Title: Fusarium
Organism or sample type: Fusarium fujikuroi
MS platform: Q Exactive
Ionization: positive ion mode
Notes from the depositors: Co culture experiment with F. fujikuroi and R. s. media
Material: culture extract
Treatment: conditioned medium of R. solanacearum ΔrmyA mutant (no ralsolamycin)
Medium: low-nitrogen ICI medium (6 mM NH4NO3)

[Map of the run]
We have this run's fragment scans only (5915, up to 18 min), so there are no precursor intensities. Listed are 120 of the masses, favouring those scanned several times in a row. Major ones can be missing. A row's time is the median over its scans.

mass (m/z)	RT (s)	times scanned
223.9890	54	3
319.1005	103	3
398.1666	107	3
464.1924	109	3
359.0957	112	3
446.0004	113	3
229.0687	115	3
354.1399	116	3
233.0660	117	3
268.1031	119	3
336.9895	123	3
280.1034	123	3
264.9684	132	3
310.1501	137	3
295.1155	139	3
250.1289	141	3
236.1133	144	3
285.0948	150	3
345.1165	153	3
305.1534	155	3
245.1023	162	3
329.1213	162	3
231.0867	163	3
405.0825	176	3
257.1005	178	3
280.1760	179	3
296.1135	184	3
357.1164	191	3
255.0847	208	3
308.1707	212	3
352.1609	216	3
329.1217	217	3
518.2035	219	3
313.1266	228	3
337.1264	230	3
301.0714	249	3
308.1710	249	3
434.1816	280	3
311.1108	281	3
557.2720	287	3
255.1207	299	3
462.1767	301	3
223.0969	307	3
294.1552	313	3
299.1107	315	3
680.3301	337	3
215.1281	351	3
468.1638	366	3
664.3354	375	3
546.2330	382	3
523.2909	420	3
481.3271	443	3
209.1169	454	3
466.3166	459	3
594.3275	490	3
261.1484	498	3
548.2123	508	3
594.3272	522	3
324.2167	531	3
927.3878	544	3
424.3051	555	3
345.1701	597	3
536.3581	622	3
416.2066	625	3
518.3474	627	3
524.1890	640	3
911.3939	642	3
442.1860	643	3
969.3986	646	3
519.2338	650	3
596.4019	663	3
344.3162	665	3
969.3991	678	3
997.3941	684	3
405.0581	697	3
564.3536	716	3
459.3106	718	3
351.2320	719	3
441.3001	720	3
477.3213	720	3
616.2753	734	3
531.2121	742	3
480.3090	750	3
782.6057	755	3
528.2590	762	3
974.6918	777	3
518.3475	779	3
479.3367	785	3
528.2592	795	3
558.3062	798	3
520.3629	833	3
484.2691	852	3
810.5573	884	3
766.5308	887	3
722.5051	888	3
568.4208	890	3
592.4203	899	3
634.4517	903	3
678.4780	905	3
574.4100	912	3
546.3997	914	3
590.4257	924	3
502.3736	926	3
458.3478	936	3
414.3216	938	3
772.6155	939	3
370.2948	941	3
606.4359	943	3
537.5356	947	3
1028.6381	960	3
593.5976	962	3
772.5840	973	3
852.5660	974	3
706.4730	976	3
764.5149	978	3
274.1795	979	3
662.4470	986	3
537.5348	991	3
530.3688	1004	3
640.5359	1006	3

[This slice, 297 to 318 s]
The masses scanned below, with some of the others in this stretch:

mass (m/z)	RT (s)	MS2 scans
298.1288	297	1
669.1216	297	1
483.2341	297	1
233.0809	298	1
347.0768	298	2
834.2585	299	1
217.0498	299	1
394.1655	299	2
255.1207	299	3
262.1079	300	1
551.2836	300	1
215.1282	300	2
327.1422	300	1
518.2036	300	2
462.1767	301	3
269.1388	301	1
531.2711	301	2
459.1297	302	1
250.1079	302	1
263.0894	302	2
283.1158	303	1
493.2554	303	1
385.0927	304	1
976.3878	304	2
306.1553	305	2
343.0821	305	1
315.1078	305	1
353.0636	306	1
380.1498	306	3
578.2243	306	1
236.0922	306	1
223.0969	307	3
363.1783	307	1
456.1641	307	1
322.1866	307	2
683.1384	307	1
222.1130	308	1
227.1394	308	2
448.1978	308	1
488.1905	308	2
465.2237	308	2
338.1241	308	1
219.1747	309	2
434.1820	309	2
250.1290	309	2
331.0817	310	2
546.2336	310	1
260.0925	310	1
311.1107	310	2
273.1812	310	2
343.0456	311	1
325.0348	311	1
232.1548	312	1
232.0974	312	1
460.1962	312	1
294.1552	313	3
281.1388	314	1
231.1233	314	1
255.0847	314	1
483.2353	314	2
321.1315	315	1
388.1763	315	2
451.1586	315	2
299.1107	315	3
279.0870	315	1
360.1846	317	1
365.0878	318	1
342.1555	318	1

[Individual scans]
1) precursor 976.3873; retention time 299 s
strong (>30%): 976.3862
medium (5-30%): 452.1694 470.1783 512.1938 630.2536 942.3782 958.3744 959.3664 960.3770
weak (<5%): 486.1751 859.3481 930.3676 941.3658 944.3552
Precursor loses NH3 to 959.3664.

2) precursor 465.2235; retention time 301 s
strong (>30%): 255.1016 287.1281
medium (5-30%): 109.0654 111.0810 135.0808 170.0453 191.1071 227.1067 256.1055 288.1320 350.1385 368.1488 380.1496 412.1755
Ion formula probably C23H33N2O8+. Confidence 0.61.
Fragment ions:
412.1755 C23H26NO6+ (2 H2O + NH3 lost)
380.1496 C22H22NO5+
368.1488 C18H24O8+•
350.1385 C21H20NO4+
287.1281 C17H19O4+
255.1016 C16H15O3+
227.1067 C15H15O2+
191.1071 C12H15O2+
170.0453 C7H8NO4+
135.0808 C9H11O+
111.0810 C7H11O+
109.0654 C7H9O+

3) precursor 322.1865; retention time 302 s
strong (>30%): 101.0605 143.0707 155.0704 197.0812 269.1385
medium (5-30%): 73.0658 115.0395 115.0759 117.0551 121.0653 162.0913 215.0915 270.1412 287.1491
Likely formula C14H24O7 ([M+NH4]+, ion C14H28NO7+). A better scan would help confirm this. Confidence 0.84.
Fragment ions:
287.1491 C14H23O6+ (H2O + NH3 lost)
269.1385 C14H21O5+ (2 H2O + NH3 lost)
162.0913 C10H12NO+
155.0704 C8H11O3+
143.0707 C7H11O3+
121.0653 C8H9O+
117.0551 C5H9O3+
115.0759 C6H11O2+
115.0395 C5H7O3+
101.0605 C5H9O2+
73.0658 C4H9O+

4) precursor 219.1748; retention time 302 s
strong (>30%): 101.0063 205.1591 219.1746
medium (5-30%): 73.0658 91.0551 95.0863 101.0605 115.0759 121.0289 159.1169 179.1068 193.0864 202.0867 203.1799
Ion formula probably C15H23O+.

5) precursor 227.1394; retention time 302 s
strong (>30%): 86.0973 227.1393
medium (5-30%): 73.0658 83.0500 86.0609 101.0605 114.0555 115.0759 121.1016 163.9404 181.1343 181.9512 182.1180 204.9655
Likely formula C11H18N2O3 ([M+H]+, ion C11H19N2O3+). Confidence 0.94. Likely class: Carboxylic acids and derivatives.
Fragment ions:
227.1393 precursor
182.1180 C10H16NO2+ (CH3NO lost)
181.1343 C10H17N2O+ (CH2O2 lost)
121.1016 C9H13+
115.0759 C6H11O2+
114.0555 C5H8NO2+
101.0605 C5H9O2+
86.0973 C5H12N+
86.0609 C4H8NO+
83.0500 C5H7O+
73.0658 C4H9O+

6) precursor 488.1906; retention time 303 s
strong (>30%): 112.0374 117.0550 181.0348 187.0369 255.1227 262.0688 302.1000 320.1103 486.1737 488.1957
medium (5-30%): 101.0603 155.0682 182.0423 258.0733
Fragments with one fitting formula: 117.0550 C5H9O3+, 101.0603 C5H9O2+.

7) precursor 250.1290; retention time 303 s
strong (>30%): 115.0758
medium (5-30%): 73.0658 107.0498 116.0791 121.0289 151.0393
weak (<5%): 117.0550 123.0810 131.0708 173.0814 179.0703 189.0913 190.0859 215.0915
Likely formula C10H16O6 ([M+NH4]+, ion C10H20NO6+). Confidence 0.77.
Fragment ions:
179.0703 C10H11O3+
173.0814 C8H13O4+ (C2H7NO2 lost)
151.0393 C8H7O3+
121.0289 C7H5O2+
117.0550 C5H9O3+
115.0758 C6H11O2+
107.0498 C7H7O+
73.0658 C4H9O+

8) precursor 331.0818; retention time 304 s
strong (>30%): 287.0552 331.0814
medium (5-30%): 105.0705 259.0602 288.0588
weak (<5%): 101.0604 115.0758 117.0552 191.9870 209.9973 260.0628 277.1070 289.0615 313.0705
Precursor ion composition C17H15O7+; no structure assigned.
Fragment ions:
331.0814 precursor
313.0705 C17H13O6+ (H2O lost)
287.0552 C15H11O6+ (C2H4O lost)
259.0602 C14H11O5+ (C3H4O2 lost)
105.0705 C8H9+

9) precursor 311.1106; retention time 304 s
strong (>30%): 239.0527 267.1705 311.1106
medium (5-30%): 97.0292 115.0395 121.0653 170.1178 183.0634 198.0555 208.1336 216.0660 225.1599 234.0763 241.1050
Ion formula probably C13H20NaO7+. This spectrum alone may not be enough to confirm it.

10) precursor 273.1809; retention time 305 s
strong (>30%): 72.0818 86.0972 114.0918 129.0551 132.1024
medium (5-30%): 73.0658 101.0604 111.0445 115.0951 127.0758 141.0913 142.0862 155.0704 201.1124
Likely formula C13H24N2O4 ([M+H]+, ion C13H25N2O4+). Confidence 0.92. Likely class: Carboxylic acids and derivatives.
Fragment ions:
201.1124 C10H17O4+ (C3H8N2 lost)
155.0704 C8H11O3+
142.0862 C7H12NO2+
141.0913 C8H13O2+
132.1024 C6H14NO2+
129.0551 C6H9O3+
127.0758 C7H11O2+
114.0918 C6H12NO+
111.0445 C6H7O2+
101.0604 C5H9O2+
86.0972 C5H12N+
73.0658 C4H9O+
72.0818 C4H10N+

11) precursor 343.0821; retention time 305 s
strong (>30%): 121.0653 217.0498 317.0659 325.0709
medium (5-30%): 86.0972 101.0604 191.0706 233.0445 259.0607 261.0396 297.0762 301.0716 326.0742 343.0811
Candidate ion formulas, none certain: C18H15O7+, score 0.83. Under C18H15O7+: assigned ions: 325.0709 C18H13O6+, 317.0659 C16H13O7+, 301.0716 C16H13O6+, 297.0762 C17H13O5+, 261.0396 C13H9O6+, 259.0607 C14H11O5+, 233.0445 C12H9O5+, 217.0498 C12H9O4+, 191.0706 C11H11O3+, 121.0653 C8H9O+.

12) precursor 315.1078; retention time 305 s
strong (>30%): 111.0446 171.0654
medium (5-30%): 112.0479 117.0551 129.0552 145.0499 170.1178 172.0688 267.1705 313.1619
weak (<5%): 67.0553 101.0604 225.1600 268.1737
Ion formula probably C14H19O8+. Confidence 0.59.
Fragment ions:
171.0654 C8H11O4+
145.0499 C6H9O4+
129.0552 C6H9O3+
117.0551 C5H9O3+
111.0446 C6H7O2+
67.0553 C5H7+

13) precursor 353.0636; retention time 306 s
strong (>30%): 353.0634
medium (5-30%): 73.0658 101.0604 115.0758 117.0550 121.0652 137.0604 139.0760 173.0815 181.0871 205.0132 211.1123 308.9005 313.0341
Fragments with one fitting formula: 121.0652 C8H9O+, 117.0550 C5H9O3+, 115.0758 C6H11O2+, 101.0604 C5H9O2+.

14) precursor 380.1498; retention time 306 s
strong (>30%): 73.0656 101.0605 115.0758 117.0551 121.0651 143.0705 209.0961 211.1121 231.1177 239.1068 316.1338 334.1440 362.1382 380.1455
Ion formula probably C22H22NO5+. Confidence 0.83.
Fragment ions:
334.1440 C21H20NO3+ (CH2O2 lost)
316.1338 C21H18NO2+ (CH2O2 + H2O lost)
239.1068 C16H15O2+
231.1177 C18H15+
211.1121 C15H15O+
209.0961 C15H13O+
143.0705 C7H11O3+
121.0651 C8H9O+
117.0551 C5H9O3+
115.0758 C6H11O2+
101.0605 C5H9O2+
73.0656 C4H9O+

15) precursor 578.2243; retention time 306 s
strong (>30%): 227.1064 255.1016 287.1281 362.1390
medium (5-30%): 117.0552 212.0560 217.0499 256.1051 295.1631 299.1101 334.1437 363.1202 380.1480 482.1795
Fragments with one fitting formula: 117.0552 C5H9O3+.

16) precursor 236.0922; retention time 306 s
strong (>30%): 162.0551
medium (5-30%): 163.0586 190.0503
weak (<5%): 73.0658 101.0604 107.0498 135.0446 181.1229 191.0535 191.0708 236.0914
Likely formula C12H13NO4 ([M+H]+, ion C12H14NO4+). Confidence 0.92.
Fragment ions:
236.0914 precursor
190.0503 C10H8NO3+ (C2H6O lost)
162.0551 C9H8NO2+ (C3H6O2 lost)
Chance of each structure for C12H13NO4 [M+H]+:
CCOC(=O)CC1C(=O)Nc2ccc(O)cc21 (in silico) 0.11
other 0.89

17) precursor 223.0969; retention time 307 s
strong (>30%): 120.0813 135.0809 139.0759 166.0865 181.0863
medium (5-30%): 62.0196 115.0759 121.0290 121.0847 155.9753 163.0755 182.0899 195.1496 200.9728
Precursor loses C2H2O to 181.0863, C2H4O2 to 163.0755. Fragments with one fitting formula: 135.0809 C9H11O+, 120.0813 C8H10N+, 115.0759 C6H11O2+. Possible markers: 120.0813 (phenylalanine immonium).

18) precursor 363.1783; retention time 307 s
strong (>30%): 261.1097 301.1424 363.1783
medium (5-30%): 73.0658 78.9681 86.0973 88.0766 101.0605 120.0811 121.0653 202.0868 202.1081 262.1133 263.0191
Fragments with one fitting formula: 121.0653 C8H9O+, 120.0811 C8H10N+, 101.0605 C5H9O2+, 88.0766 C4H10NO+, 86.0973 C5H12N+.

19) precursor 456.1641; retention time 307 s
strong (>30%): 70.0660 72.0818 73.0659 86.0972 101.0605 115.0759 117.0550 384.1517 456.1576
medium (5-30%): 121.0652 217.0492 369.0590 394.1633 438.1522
Fragments with one fitting formula: 121.0652 C8H9O+, 117.0550 C5H9O3+, 115.0759 C6H11O2+, 101.0605 C5H9O2+, 86.0972 C5H12N+, 70.0660 C4H8N+. Possible markers: 86.0972 (leucine or isoleucine immonium), 70.0660 (proline immonium).

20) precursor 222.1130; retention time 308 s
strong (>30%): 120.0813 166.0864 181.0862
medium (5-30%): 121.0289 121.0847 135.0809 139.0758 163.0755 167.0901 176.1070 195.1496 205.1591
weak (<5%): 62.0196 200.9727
Composition C12H16NO3+; not identified further. Confidence 0.92.
Fragment ions:
181.0862 C10H13O3+ (C2H3N lost)
176.1070 C11H14NO+ (CH2O2 lost)
166.0864 C9H12NO2+ (C3H4O lost)
163.0755 C10H11O2+ (C2H5NO lost)
139.0758 C8H11O2+ (C4H5NO lost)
135.0809 C9H11O+ (C3H5NO2 lost)
121.0289 C7H5O2+
120.0813 C8H10N+

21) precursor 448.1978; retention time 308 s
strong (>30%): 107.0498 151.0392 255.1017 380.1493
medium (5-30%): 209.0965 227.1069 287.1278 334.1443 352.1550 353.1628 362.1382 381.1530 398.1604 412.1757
Likely calcium adduct ion: CaC17H34N3O8+. Confidence 0.54.

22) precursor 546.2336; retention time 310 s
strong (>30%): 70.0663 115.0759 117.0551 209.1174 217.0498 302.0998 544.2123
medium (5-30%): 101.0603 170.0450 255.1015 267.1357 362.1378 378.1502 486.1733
Fragments with one fitting formula: 117.0551 C5H9O3+, 115.0759 C6H11O2+, 101.0603 C5H9O2+.

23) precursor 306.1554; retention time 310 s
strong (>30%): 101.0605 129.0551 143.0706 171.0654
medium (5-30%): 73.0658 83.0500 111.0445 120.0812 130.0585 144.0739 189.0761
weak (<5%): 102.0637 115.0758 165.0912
Ion formula probably C13H24NO7+. Confidence 0.59.
Fragment ions:
189.0761 C8H13O5+
171.0654 C8H11O4+
165.0912 C10H13O2+
143.0706 C7H11O3+
129.0551 C6H9O3+
115.0758 C6H11O2+
111.0445 C6H7O2+
101.0605 C5H9O2+
83.0500 C5H7O+
73.0658 C4H9O+

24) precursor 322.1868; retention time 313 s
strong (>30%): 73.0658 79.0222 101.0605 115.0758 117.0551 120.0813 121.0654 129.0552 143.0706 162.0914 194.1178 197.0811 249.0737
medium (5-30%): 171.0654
Ion formula probably C14H28NO7+. A better scan would help confirm this. Confidence 0.89.
Fragment ions:
194.1178 C11H16NO2+
171.0654 C8H11O4+
162.0914 C10H12NO+
143.0706 C7H11O3+
129.0552 C6H9O3+
121.0654 C8H9O+
117.0551 C5H9O3+
115.0758 C6H11O2+
101.0605 C5H9O2+
73.0658 C4H9O+

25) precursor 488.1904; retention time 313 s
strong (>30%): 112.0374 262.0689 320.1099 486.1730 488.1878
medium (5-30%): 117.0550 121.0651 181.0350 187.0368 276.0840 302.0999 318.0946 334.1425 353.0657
Fragments with one fitting formula: 121.0651 C8H9O+, 117.0550 C5H9O3+.

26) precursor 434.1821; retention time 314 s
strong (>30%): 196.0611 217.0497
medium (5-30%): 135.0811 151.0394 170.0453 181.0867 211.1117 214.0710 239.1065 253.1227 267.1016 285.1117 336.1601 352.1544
Candidate ion formulas, none certain: C22H28NO8+, score 0.29. Fragments with one fitting formula: 135.0811 C9H11O+.

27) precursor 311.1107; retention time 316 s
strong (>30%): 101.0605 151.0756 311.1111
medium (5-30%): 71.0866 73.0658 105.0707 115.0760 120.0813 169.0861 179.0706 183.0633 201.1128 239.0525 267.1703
Fragments with one fitting formula: 120.0813 C8H10N+, 115.0760 C6H11O2+, 105.0707 C8H9+, 101.0605 C5H9O2+. Possible markers: 120.0813 (phenylalanine immonium).

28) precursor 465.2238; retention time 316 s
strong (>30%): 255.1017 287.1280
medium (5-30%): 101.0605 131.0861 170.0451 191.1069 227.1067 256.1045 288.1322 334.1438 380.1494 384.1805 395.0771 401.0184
Ion formula probably C23H33N2O8+. Confidence 0.61.
Fragment ions:
384.1805 C22H26NO5+
380.1494 C22H22NO5+
334.1438 C21H20NO3+
287.1280 C17H19O4+
255.1017 C16H15O3+
227.1067 C15H15O2+
191.1069 C12H15O2+
170.0451 C7H8NO4+
131.0861 C10H11+
101.0605 C5H9O2+

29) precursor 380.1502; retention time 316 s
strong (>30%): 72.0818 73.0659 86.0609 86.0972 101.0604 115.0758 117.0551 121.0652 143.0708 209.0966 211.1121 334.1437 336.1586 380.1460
Candidate ion formulas, none certain: C22H22NO5+, score 0.66. Under C22H22NO5+: assigned product ions: 334.1437 C21H20NO3+, 211.1121 C15H15O+, 209.0966 C15H13O+, 143.0708 C7H11O3+, 121.0652 C8H9O+, 117.0551 C5H9O3+, 115.0758 C6H11O2+, 101.0604 C5H9O2+, 86.0972 C5H12N+, 86.0609 C4H8NO+, 73.0659 C4H9O+, 72.0818 C4H10N+.

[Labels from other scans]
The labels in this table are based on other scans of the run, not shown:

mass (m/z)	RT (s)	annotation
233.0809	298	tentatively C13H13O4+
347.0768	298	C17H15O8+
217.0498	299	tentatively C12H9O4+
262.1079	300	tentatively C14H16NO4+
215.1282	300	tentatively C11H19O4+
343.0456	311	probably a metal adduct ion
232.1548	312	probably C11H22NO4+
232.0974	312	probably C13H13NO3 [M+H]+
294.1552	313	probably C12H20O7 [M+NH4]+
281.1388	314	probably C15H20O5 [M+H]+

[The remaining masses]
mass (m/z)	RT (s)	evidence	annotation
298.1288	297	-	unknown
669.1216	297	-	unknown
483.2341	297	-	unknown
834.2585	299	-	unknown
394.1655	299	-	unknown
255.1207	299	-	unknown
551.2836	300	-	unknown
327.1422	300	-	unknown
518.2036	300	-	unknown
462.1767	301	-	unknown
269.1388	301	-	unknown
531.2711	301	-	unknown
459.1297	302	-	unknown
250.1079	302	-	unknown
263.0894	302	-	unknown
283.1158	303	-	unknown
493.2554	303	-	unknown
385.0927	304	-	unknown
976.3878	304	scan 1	unknown
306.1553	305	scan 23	tentatively C13H24NO7+
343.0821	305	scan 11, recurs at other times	unknown (perhaps background, or a peak's tail)
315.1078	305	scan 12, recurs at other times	tentatively C14H19O8+ (perhaps background, or a peak's tail)
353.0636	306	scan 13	unknown
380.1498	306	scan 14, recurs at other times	tentatively C22H22NO5+ (perhaps background, or a peak's tail)
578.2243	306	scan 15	unknown
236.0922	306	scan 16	probably C12H13NO4 [M+H]+
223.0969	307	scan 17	unknown
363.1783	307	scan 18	unknown
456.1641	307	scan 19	unknown
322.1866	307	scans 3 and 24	probably C14H24O7 [M+NH4]+
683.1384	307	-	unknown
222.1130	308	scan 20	C12H16NO3+
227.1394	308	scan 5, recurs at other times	probably C11H18N2O3 [M+H]+ (perhaps background, or a peak's tail)
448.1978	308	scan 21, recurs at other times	probably a calcium adduct ion (perhaps background, or a peak's tail)
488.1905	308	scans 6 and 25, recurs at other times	unknown (perhaps background, or a peak's tail)
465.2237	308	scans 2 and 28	tentatively C23H33N2O8+
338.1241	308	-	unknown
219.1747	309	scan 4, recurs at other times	tentatively C15H23O+ (perhaps background, or a peak's tail)
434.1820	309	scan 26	unknown
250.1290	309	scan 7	probably C10H16O6 [M+NH4]+
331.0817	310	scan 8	C17H15O7+
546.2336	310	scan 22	unknown
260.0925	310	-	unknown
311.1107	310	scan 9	tentatively C13H20NaO7+
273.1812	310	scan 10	probably C13H24N2O4 [M+H]+
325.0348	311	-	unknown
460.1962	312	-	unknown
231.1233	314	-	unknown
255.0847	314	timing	probably [M+Na]+ of the molecule that gives 250.1290 (C10H16O6)
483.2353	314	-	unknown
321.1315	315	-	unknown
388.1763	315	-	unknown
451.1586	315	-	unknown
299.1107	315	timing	probably [M+Na]+ of the molecule that gives 294.1552 (C12H20O7)
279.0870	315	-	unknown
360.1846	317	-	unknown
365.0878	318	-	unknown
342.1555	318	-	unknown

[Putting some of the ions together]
- At 309 s, 2 masses probably come from one molecule, C10H16O6: 250.1290 [M+NH4]+ and 255.0847 [M+Na]+.
- At 313 s, 2 masses probably come from one molecule, C12H20O7: 294.1552 [M+NH4]+ and 299.1107 [M+Na]+.